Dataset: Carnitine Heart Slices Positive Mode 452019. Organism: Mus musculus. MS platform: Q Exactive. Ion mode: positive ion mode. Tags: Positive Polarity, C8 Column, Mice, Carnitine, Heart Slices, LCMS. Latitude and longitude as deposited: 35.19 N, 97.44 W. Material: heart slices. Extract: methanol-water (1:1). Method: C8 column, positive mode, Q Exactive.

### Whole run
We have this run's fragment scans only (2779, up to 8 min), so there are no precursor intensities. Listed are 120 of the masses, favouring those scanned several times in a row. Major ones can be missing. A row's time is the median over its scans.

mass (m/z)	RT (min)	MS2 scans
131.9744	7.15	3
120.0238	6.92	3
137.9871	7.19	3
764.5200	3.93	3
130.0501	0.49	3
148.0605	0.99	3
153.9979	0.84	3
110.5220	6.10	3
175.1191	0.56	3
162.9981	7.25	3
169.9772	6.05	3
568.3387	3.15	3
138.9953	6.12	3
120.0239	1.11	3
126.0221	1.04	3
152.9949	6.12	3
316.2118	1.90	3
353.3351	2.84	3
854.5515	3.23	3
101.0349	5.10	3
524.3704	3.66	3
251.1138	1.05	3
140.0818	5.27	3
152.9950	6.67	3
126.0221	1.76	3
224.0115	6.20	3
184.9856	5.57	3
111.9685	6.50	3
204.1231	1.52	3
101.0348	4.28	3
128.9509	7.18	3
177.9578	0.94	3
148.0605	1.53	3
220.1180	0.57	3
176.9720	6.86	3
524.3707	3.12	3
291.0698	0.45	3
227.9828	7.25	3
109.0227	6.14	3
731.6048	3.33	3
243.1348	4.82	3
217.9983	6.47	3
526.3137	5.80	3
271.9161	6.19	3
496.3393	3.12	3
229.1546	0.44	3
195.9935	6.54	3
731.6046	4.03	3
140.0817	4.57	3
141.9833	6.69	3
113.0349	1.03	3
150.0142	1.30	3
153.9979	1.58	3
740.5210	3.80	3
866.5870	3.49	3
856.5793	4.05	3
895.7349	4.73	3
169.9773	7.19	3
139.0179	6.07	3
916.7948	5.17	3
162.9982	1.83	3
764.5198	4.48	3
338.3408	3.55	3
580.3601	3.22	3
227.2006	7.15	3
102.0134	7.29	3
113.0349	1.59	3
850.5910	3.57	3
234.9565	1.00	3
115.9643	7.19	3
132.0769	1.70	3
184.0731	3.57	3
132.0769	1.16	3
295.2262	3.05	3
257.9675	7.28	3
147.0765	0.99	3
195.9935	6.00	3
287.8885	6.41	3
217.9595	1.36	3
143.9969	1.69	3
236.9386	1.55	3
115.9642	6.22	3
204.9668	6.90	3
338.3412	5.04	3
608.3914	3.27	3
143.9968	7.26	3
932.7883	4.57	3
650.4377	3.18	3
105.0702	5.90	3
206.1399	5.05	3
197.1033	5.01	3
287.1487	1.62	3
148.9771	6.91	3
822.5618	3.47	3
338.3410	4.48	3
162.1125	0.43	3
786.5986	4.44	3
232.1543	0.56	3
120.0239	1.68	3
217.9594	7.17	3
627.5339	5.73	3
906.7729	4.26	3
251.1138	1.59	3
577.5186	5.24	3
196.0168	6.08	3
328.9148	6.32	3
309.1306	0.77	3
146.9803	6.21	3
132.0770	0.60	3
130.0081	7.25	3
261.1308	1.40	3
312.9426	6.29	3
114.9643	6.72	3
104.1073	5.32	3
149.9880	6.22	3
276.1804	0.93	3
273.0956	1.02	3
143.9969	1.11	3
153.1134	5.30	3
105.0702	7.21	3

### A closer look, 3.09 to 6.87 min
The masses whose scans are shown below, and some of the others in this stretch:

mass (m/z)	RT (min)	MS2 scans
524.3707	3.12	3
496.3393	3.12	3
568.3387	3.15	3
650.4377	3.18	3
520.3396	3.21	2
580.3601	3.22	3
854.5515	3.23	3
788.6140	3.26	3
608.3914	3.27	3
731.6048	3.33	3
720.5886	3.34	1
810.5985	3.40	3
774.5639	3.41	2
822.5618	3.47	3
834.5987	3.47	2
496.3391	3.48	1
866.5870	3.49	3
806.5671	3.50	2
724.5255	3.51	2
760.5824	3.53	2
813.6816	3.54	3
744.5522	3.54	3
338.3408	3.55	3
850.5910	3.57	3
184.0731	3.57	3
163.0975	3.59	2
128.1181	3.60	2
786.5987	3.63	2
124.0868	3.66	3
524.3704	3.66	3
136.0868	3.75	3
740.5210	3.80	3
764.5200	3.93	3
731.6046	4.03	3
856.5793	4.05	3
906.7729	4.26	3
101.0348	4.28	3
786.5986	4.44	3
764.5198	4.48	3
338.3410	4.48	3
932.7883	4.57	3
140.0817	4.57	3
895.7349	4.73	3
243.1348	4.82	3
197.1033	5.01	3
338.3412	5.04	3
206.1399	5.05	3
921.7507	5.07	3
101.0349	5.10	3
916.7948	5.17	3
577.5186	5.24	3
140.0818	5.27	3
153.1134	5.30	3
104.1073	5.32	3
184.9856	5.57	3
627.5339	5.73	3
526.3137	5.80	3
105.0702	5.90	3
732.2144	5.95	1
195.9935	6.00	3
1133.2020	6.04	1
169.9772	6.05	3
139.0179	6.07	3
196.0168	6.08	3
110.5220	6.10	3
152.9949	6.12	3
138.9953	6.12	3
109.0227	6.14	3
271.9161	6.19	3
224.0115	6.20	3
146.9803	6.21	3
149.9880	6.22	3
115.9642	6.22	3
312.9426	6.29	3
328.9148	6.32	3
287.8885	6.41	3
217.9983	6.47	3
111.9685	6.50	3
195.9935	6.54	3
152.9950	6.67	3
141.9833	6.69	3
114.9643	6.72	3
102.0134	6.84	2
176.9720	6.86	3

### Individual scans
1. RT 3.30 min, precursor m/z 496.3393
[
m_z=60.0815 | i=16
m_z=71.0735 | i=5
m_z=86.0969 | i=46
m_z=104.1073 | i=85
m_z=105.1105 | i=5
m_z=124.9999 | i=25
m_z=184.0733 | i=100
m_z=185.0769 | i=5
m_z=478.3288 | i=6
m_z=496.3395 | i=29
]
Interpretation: [M+H]+ of LPC 16:0, C24H50NO7P (rule-based lipid annotation).
Fragment ions:
- 496.3395 precursor
- 478.3288 C24H49NO6P+
- 184.0733 C5H15NO4P+
- 124.9999 C2H6O4P+
- 104.1073 C5H14NO+
- 86.0969 C5H12N+
- 60.0815 C3H10N+

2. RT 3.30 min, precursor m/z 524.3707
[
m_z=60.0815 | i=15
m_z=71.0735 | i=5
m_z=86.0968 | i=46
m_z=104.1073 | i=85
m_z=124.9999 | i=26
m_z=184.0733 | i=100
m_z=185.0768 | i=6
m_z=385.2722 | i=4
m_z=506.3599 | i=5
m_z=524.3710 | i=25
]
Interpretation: LPC 18:0, C26H54NO7P, [M+H]+; lysophosphatidylcholine by its class-specific fragments.
Fragment ions:
- 524.3710 precursor
- 506.3599 C26H53NO6P+
- 385.2722 C18H42O6P+
- 184.0733 C5H15NO4P+
- 124.9999 C2H6O4P+
- 104.1073 C5H14NO+
- 86.0968 C5H12N+
- 60.0815 C3H10N+

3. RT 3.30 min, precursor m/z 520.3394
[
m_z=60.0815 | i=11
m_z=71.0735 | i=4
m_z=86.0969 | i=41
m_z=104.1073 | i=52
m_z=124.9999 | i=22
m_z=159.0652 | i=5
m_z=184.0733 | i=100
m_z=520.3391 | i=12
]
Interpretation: Lipid: LPC 18:2 (C26H50NO7P, [M+H]+).
Fragment ions:
- 520.3391 precursor
- 184.0733 C5H15NO4P+
- 159.0652 C7H11O4+
- 124.9999 C2H6O4P+
- 104.1073 C5H14NO+
- 86.0969 C5H12N+
- 60.0815 C3H10N+

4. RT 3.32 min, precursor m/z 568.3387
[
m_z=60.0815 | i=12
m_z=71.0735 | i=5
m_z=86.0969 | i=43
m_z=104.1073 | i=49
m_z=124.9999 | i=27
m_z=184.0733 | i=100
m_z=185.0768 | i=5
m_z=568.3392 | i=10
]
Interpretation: Lipid: LPC 22:6 (C30H50NO7P, [M+H]+).
Fragment ions:
- 568.3392 precursor
- 184.0733 C5H15NO4P+
- 124.9999 C2H6O4P+
- 104.1073 C5H14NO+
- 86.0969 C5H12N+
- 60.0815 C3H10N+

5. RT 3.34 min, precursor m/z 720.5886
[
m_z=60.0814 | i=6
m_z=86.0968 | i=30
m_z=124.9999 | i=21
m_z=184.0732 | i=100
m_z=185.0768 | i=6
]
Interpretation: [M+H]+ of PC O-32:0, C40H82NO7P (rule-based lipid annotation).
Fragment ions:
- 184.0732 C5H15NO4P+
- 124.9999 C2H6O4P+
- 86.0968 C5H12N+
- 60.0814 C3H10N+

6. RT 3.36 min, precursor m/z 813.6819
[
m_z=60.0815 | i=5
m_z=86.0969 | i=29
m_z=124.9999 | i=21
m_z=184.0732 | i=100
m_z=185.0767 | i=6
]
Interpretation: sphingomyelin; SM 42:2;O2; C47H93N2O6P; [M+H]+. Sum composition; the individual chains are not resolved.
Fragment ions:
- 184.0732 C5H15NO4P+
- 124.9999 C2H6O4P+
- 86.0969 C5H12N+
- 60.0815 C3H10N+

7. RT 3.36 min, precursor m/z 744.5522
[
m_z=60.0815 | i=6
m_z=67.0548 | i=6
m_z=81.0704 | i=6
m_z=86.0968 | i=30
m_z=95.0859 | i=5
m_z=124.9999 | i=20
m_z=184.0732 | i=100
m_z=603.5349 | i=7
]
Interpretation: Composition C41H79NO8P+; not identified further.
Fragment ions:
- 603.5349 C39H71O4+
- 184.0732 C5H15NO4P+
- 124.9999 C2H6O4P+
- 95.0859 C7H11+
- 86.0968 C5H12N+
- 81.0704 C6H9+
- 67.0548 C5H7+
- 60.0815 C3H10N+

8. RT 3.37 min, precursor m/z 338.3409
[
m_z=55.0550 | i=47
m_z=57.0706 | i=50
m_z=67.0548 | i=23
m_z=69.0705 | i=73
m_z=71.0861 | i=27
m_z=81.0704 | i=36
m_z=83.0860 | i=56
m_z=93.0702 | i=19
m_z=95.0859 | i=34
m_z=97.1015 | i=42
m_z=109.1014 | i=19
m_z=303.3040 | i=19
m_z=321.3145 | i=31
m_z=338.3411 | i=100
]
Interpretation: C22H43NO, seen as [M+H]+: FA 22:1 amide. The chain is known only by its carbons and double bonds.
Fragment ions:
- 338.3411 precursor
- 321.3145 C22H41O+
- 303.3040 C22H39+
- 109.1014 C8H13+
- 97.1015 C7H13+
- 95.0859 C7H11+
- 93.0702 C7H9+
- 83.0860 C6H11+
- 81.0704 C6H9+
- 71.0861 C5H11+
- 69.0705 C5H9+
- 67.0548 C5H7+
- 57.0706 C4H9+
- 55.0550 C4H7+

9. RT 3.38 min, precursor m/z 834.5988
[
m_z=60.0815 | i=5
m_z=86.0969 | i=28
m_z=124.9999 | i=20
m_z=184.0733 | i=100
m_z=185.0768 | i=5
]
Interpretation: PC 40:6, C48H84NO8P, [M+H]+; phosphatidylcholine by its class-specific fragments. Sum composition; the individual chains are not resolved.
Fragment ions:
- 184.0733 C5H15NO4P+
- 124.9999 C2H6O4P+
- 86.0969 C5H12N+
- 60.0815 C3H10N+

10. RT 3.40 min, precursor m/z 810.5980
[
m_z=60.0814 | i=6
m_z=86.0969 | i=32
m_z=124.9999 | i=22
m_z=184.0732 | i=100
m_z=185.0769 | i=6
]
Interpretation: Level 3: PC 38:4 | C46H84NO8P | [M+H]+.
Fragment ions:
- 184.0732 C5H15NO4P+
- 124.9999 C2H6O4P+
- 86.0969 C5H12N+
- 60.0814 C3H10N+

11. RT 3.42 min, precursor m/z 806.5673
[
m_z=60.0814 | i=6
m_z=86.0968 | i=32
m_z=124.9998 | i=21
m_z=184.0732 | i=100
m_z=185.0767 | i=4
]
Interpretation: PC 38:6, C46H80NO8P, [M+H]+; phosphatidylcholine by its class-specific fragments.
Fragment ions:
- 184.0732 C5H15NO4P+
- 124.9998 C2H6O4P+
- 86.0968 C5H12N+
- 60.0814 C3H10N+

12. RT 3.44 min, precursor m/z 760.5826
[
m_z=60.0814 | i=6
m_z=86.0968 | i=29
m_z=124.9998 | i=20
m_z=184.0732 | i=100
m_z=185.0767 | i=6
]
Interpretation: Level 3: PC 34:1 | C42H82NO8P | [M+H]+.
Fragment ions:
- 184.0732 C5H15NO4P+
- 124.9998 C2H6O4P+
- 86.0968 C5H12N+
- 60.0814 C3H10N+

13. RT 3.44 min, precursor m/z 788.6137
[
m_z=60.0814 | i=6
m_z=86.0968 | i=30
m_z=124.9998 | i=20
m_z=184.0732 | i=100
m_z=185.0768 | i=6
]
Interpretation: phosphatidylcholine; PC 36:1; C44H86NO8P; [M+H]+. Only the total of carbons and double bonds is known.
Fragment ions:
- 184.0732 C5H15NO4P+
- 124.9998 C2H6O4P+
- 86.0968 C5H12N+
- 60.0814 C3H10N+

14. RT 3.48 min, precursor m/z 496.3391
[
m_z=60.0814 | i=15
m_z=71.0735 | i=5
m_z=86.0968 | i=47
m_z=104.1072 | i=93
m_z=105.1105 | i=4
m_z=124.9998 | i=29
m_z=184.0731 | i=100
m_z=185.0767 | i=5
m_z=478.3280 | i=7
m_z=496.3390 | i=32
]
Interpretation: LPC 16:0, C24H50NO7P, [M+H]+; lysophosphatidylcholine by its class-specific fragments.
Fragment ions:
- 496.3390 precursor
- 478.3280 C24H49NO6P+
- 184.0731 C5H15NO4P+
- 124.9998 C2H6O4P+
- 104.1072 C5H14NO+
- 86.0968 C5H12N+
- 60.0814 C3H10N+

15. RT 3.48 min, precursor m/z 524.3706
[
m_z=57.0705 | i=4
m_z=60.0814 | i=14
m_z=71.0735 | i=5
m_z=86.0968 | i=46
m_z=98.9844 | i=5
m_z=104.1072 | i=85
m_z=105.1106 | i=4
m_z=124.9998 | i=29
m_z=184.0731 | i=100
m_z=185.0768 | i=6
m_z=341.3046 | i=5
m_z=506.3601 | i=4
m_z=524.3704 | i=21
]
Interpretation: Lipid: LPC 18:0 (C26H54NO7P, [M+H]+).
Fragment ions:
- 524.3704 precursor
- 506.3601 C26H53NO6P+
- 341.3046 C21H41O3+
- 184.0731 C5H15NO4P+
- 124.9998 C2H6O4P+
- 104.1072 C5H14NO+
- 98.9844 H4O4P+
- 86.0968 C5H12N+
- 60.0814 C3H10N+
- 57.0705 C4H9+

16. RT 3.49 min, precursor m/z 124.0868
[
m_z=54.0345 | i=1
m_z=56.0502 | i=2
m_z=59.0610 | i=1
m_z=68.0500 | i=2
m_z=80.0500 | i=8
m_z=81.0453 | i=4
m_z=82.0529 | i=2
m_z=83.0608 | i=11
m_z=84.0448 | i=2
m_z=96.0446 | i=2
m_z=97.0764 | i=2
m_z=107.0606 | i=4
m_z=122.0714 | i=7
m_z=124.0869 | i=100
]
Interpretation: Composition C6H10N3+; not identified further. Likely class: Diazines.
Fragment ions:
- 124.0869 precursor
- 107.0606 C6H7N2+
- 97.0764 C5H9N2+
- 83.0608 C4H7N2+
- 81.0453 C4H5N2+
- 80.0500 C5H6N+
- 68.0500 C4H6N+
- 59.0610 C2H7N2+
- 56.0502 C3H6N+
- 54.0345 C3H4N+

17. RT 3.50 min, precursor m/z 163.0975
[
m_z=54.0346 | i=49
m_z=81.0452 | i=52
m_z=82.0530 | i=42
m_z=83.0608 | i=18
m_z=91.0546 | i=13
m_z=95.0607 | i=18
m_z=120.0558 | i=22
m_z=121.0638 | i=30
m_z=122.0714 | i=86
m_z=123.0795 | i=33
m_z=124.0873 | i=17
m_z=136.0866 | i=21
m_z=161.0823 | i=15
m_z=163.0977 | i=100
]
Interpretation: Composition C8H11N4+; not identified further.
Fragment ions:
- 163.0977 precursor
- 136.0866 C7H10N3+
- 124.0873 C6H10N3+
- 123.0795 C6H9N3+•
- 122.0714 C6H8N3+
- 121.0638 C6H7N3+•
- 120.0558 C6H6N3+
- 95.0607 C5H7N2+
- 83.0608 C4H7N2+
- 81.0452 C4H5N2+
- 54.0346 C3H4N+

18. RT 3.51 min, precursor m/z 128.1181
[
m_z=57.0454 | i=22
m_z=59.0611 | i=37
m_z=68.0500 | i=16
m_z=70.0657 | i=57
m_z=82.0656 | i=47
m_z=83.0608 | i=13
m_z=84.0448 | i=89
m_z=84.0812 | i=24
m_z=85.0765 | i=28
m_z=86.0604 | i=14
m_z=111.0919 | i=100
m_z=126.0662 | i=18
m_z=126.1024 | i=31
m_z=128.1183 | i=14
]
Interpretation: Composition C6H14N3+; not identified further.
Fragment ions:
- 128.1183 precursor
- 111.0919 C6H11N2+
- 85.0765 C4H9N2+
- 84.0812 C5H10N+
- 83.0608 C4H7N2+
- 82.0656 C5H8N+
- 70.0657 C4H8N+
- 68.0500 C4H6N+
- 59.0611 C2H7N2+
- 57.0454 C2H5N2+

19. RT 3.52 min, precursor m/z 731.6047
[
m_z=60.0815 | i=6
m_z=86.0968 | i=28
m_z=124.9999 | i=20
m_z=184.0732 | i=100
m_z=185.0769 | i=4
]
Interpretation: Fragments are those of a sphingomyelin. Mass fits SM 36:1;O2, C41H83N2O6P, as [M+H]+.
Fragment ions:
- 184.0732 C5H15NO4P+
- 124.9999 C2H6O4P+
- 86.0968 C5H12N+
- 60.0815 C3H10N+

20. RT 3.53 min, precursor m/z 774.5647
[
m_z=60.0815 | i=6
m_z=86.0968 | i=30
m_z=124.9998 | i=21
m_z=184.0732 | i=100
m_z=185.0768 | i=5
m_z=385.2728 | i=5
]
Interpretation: Composition C42H81NO9P+; not identified further.
Fragment ions:
- 184.0732 C5H15NO4P+
- 124.9998 C2H6O4P+
- 86.0968 C5H12N+
- 60.0815 C3H10N+

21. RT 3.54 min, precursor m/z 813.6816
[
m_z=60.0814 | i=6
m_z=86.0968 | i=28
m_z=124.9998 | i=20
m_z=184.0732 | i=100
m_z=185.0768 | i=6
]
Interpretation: Lipid: SM 42:2;O2 (C47H93N2O6P, [M+H]+).
Fragment ions:
- 184.0732 C5H15NO4P+
- 124.9998 C2H6O4P+
- 86.0968 C5H12N+
- 60.0814 C3H10N+

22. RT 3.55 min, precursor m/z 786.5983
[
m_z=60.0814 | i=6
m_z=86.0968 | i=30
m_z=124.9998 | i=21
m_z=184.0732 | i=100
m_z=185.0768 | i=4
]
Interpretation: [M+H]+ of PC 36:2, C44H84NO8P (rule-based lipid annotation).
Fragment ions:
- 184.0732 C5H15NO4P+
- 124.9998 C2H6O4P+
- 86.0968 C5H12N+
- 60.0814 C3H10N+

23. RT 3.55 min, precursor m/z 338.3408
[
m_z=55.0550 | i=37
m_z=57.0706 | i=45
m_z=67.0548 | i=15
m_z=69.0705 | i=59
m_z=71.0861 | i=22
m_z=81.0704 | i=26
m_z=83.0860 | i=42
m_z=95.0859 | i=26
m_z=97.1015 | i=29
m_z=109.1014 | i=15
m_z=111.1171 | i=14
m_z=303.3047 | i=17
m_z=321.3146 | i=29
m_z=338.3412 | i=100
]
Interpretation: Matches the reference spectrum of FA 22:1 amide: C22H43NO, ion [M+H]+.
Fragment ions:
- 338.3412 precursor
- 321.3146 C22H41O+
- 303.3047 C22H39+
- 111.1171 C8H15+
- 109.1014 C8H13+
- 97.1015 C7H13+
- 95.0859 C7H11+
- 83.0860 C6H11+
- 81.0704 C6H9+
- 71.0861 C5H11+
- 69.0705 C5H9+
- 67.0548 C5H7+
- 57.0706 C4H9+
- 55.0550 C4H7+

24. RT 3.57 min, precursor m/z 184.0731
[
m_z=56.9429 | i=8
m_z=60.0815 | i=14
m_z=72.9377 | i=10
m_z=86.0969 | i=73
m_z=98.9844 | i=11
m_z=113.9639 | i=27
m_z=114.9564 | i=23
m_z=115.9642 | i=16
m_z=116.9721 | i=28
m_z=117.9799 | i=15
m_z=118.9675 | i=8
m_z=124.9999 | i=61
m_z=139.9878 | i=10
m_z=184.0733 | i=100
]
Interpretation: Composition C5H15NO4P+; not identified further. Possibly formed in the source.
Fragment ions:
- 184.0733 precursor
- 124.9999 C2H6O4P+
- 98.9844 H4O4P+
- 86.0969 C5H12N+
- 60.0815 C3H10N+

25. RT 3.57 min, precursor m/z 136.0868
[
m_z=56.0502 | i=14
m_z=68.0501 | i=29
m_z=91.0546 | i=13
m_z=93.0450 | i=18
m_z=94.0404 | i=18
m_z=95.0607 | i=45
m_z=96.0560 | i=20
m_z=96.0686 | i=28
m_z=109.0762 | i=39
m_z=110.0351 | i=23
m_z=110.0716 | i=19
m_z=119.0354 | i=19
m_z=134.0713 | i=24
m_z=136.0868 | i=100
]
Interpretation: Composition C7H10N3+; not identified further.
Fragment ions:
- 136.0868 precursor
- 110.0716 C5H8N3+
- 109.0762 C6H9N2+
- 96.0560 C4H6N3+
- 95.0607 C5H7N2+
- 94.0404 C4H4N3+
- 93.0450 C5H5N2+
- 68.0501 C4H6N+
- 56.0502 C3H6N+

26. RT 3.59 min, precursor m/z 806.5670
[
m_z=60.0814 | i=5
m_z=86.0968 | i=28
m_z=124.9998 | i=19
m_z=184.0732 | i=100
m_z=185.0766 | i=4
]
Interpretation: Fragments are those of a phosphatidylcholine. Mass fits PC 38:6, C46H80NO8P, as [M+H]+.
Fragment ions:
- 184.0732 C5H15NO4P+
- 124.9998 C2H6O4P+
- 86.0968 C5H12N+
- 60.0814 C3H10N+

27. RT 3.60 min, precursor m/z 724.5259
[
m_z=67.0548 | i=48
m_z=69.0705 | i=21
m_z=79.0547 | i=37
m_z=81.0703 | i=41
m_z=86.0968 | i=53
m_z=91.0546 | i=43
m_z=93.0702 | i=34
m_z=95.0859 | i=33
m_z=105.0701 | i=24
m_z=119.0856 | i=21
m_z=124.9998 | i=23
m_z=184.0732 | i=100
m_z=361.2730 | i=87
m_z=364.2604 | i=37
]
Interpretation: Composition C41H75NO7P+; not identified further.
Fragment ions:
- 364.2604 C18H39NO4P+
- 361.2730 C23H37O3+
- 184.0732 C5H15NO4P+
- 124.9998 C2H6O4P+
- 119.0856 C9H11+
- 105.0701 C8H9+
- 95.0859 C7H11+
- 93.0702 C7H9+
- 91.0546 C7H7+
- 86.0968 C5H12N+
- 81.0703 C6H9+
- 79.0547 C6H7+
- 69.0705 C5H9+
- 67.0548 C5H7+

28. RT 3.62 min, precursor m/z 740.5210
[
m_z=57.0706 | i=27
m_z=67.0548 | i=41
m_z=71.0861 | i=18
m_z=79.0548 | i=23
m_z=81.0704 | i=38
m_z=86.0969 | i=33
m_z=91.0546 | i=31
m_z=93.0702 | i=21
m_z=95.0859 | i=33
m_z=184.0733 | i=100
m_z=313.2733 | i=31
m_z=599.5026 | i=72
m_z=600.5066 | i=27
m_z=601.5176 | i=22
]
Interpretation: Composition C41H75NO8P+; not identified further. Likely class: Glycerophospholipids.
Fragment ions:
- 601.5176 C39H69O4+
- 599.5026 C39H67O4+
- 313.2733 C19H37O3+
- 184.0733 C5H15NO4P+
- 95.0859 C7H11+
- 93.0702 C7H9+
- 91.0546 C7H7+
- 86.0969 C5H12N+
- 81.0704 C6H9+
- 79.0548 C6H7+
- 71.0861 C5H11+
- 67.0548 C5H7+
- 57.0706 C4H9+

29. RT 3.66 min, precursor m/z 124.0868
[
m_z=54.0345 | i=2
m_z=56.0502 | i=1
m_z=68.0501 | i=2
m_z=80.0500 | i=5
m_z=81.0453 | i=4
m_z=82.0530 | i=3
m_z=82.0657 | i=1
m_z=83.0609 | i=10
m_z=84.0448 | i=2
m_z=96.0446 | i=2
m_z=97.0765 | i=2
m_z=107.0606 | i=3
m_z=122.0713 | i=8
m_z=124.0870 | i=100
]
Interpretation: Composition C6H10N3+; not identified further.
Fragment ions:
- 124.0870 precursor
- 107.0606 C6H7N2+
- 97.0765 C5H9N2+
- 83.0609 C4H7N2+
- 82.0657 C5H8N+
- 81.0453 C4H5N2+
- 80.0500 C5H6N+
- 68.0501 C4H6N+
- 56.0502 C3H6N+
- 54.0345 C3H4N+

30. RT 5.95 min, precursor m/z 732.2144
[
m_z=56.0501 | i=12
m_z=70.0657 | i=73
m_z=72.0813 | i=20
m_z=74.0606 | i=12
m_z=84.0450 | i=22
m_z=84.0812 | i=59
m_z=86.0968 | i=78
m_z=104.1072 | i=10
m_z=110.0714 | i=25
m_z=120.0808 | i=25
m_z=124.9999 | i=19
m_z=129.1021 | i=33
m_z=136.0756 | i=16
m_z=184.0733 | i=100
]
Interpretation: By mass alone: 120.0808 C8H10N+, 110.0714 C5H8N3+, 104.1072 C5H14NO+, 86.0968 C5H12N+, 84.0812 C5H10N+, 84.0450 C4H6NO+, 74.0606 C3H8NO+, 72.0813 C4H10N+, 70.0657 C4H8N+, 56.0501 C3H6N+. Commonly read as 120.0808 (phenylalanine immonium), 110.0714 (histidine immonium), 84.0812 (lysine or pipecolate immonium), though other structures fit.

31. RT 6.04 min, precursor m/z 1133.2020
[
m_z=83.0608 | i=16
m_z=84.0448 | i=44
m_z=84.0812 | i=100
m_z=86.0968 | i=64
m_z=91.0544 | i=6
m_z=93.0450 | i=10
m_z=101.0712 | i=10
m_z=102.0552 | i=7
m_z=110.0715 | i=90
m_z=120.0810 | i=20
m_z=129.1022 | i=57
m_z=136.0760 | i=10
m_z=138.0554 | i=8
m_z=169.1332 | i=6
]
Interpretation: By mass alone: 138.0554 C7H8NO2+, 120.0810 C8H10N+, 110.0715 C5H8N3+, 102.0552 C4H8NO2+, 101.0712 C4H9N2O+, 93.0450 C5H5N2+, 91.0544 C7H7+, 86.0968 C5H12N+, 84.0812 C5H10N+, 84.0448 C4H6NO+, 83.0608 C4H7N2+. Commonly read as 120.0810 (phenylalanine immonium), 110.0715 (histidine immonium), 86.0968 (leucine or isoleucine immonium), though other structures fit.

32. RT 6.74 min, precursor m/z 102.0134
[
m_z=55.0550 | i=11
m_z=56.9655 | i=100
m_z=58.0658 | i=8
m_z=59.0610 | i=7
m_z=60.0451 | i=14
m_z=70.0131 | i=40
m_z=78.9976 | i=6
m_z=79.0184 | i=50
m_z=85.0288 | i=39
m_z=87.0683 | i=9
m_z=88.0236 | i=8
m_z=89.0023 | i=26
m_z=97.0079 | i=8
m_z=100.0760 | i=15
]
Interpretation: Unknown.

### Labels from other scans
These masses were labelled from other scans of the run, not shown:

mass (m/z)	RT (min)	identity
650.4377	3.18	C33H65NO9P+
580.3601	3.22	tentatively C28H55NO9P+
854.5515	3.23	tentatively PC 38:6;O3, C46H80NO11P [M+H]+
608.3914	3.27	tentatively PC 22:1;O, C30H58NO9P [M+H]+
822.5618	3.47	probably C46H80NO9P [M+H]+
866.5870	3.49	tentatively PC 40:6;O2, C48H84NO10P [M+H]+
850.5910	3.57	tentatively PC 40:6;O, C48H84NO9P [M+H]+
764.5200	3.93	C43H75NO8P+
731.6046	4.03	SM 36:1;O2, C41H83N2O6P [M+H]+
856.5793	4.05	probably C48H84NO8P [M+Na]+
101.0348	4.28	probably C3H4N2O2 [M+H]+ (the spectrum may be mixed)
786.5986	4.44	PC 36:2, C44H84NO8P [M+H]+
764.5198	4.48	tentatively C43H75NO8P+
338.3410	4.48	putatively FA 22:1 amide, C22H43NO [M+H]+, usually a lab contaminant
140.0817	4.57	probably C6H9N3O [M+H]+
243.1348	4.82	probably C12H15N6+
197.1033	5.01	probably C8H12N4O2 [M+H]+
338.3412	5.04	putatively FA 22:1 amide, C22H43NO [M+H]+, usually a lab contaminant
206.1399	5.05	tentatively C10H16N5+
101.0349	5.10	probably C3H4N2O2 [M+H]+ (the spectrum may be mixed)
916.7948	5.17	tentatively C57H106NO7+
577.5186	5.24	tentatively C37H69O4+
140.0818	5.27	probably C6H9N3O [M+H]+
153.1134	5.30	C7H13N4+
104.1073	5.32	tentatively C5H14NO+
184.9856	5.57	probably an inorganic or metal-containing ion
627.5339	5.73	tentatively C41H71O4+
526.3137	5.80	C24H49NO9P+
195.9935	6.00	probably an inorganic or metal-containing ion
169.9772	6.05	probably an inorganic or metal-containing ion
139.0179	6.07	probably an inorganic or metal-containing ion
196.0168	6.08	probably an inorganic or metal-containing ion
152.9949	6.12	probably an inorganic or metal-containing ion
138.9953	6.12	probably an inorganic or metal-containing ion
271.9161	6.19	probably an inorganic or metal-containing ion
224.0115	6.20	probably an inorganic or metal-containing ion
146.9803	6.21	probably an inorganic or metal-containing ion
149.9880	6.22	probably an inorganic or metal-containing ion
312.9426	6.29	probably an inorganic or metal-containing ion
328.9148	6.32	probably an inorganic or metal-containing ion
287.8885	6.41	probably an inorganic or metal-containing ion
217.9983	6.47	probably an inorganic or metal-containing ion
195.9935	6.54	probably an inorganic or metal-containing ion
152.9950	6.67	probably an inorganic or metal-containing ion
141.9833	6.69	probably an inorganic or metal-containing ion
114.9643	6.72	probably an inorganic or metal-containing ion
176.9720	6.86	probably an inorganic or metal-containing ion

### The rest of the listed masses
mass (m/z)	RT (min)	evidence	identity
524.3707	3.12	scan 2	LPC 18:0, C26H54NO7P [M+H]+
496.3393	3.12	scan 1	LPC 16:0, C24H50NO7P [M+H]+
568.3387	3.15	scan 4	LPC 22:6, C30H50NO7P [M+H]+
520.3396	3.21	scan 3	LPC 18:2, C26H50NO7P [M+H]+
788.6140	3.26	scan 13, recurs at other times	PC 36:1, C44H86NO8P [M+H]+ (perhaps background, or a peak's tail)
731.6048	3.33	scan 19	SM 36:1;O2, C41H83N2O6P [M+H]+
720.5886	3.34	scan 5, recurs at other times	PC O-32:0, C40H82NO7P [M+H]+ (perhaps background, or a peak's tail)
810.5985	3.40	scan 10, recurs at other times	PC 38:4, C46H84NO8P [M+H]+ (perhaps background, or a peak's tail)
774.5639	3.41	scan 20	C42H81NO9P+
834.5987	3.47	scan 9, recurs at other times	PC 40:6, C48H84NO8P [M+H]+ (perhaps background, or a peak's tail)
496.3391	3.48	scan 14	LPC 16:0, C24H50NO7P [M+H]+
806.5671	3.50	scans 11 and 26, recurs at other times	PC 38:6, C46H80NO8P [M+H]+ (perhaps background, or a peak's tail)
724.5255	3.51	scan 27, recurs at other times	C41H75NO7P+ (perhaps background, or a peak's tail)
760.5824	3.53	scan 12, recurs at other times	PC 34:1, C42H82NO8P [M+H]+ (perhaps background, or a peak's tail)
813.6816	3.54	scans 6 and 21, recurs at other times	SM 42:2;O2, C47H93N2O6P [M+H]+ (perhaps background, or a peak's tail)
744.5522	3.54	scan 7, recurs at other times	C41H79NO8P+ (perhaps background, or a peak's tail)
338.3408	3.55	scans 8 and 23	putatively FA 22:1 amide, C22H43NO [M+H]+, usually a lab contaminant
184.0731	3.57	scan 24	C5H15NO4P+
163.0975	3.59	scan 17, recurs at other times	C8H11N4+ (perhaps background, or a peak's tail)
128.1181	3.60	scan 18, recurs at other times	C6H14N3+ (perhaps background, or a peak's tail)
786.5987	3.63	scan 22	PC 36:2, C44H84NO8P [M+H]+
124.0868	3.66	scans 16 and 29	C6H10N3+
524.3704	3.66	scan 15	LPC 18:0, C26H54NO7P [M+H]+
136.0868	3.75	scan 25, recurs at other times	C7H10N3+ (perhaps background, or a peak's tail)
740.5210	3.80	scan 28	C41H75NO8P+
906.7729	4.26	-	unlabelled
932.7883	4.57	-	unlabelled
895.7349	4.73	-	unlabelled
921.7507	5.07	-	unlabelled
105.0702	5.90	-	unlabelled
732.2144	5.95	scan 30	unlabelled
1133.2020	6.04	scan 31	unlabelled
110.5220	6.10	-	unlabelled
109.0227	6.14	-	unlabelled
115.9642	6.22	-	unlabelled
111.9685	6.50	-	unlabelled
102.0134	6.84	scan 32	unlabelled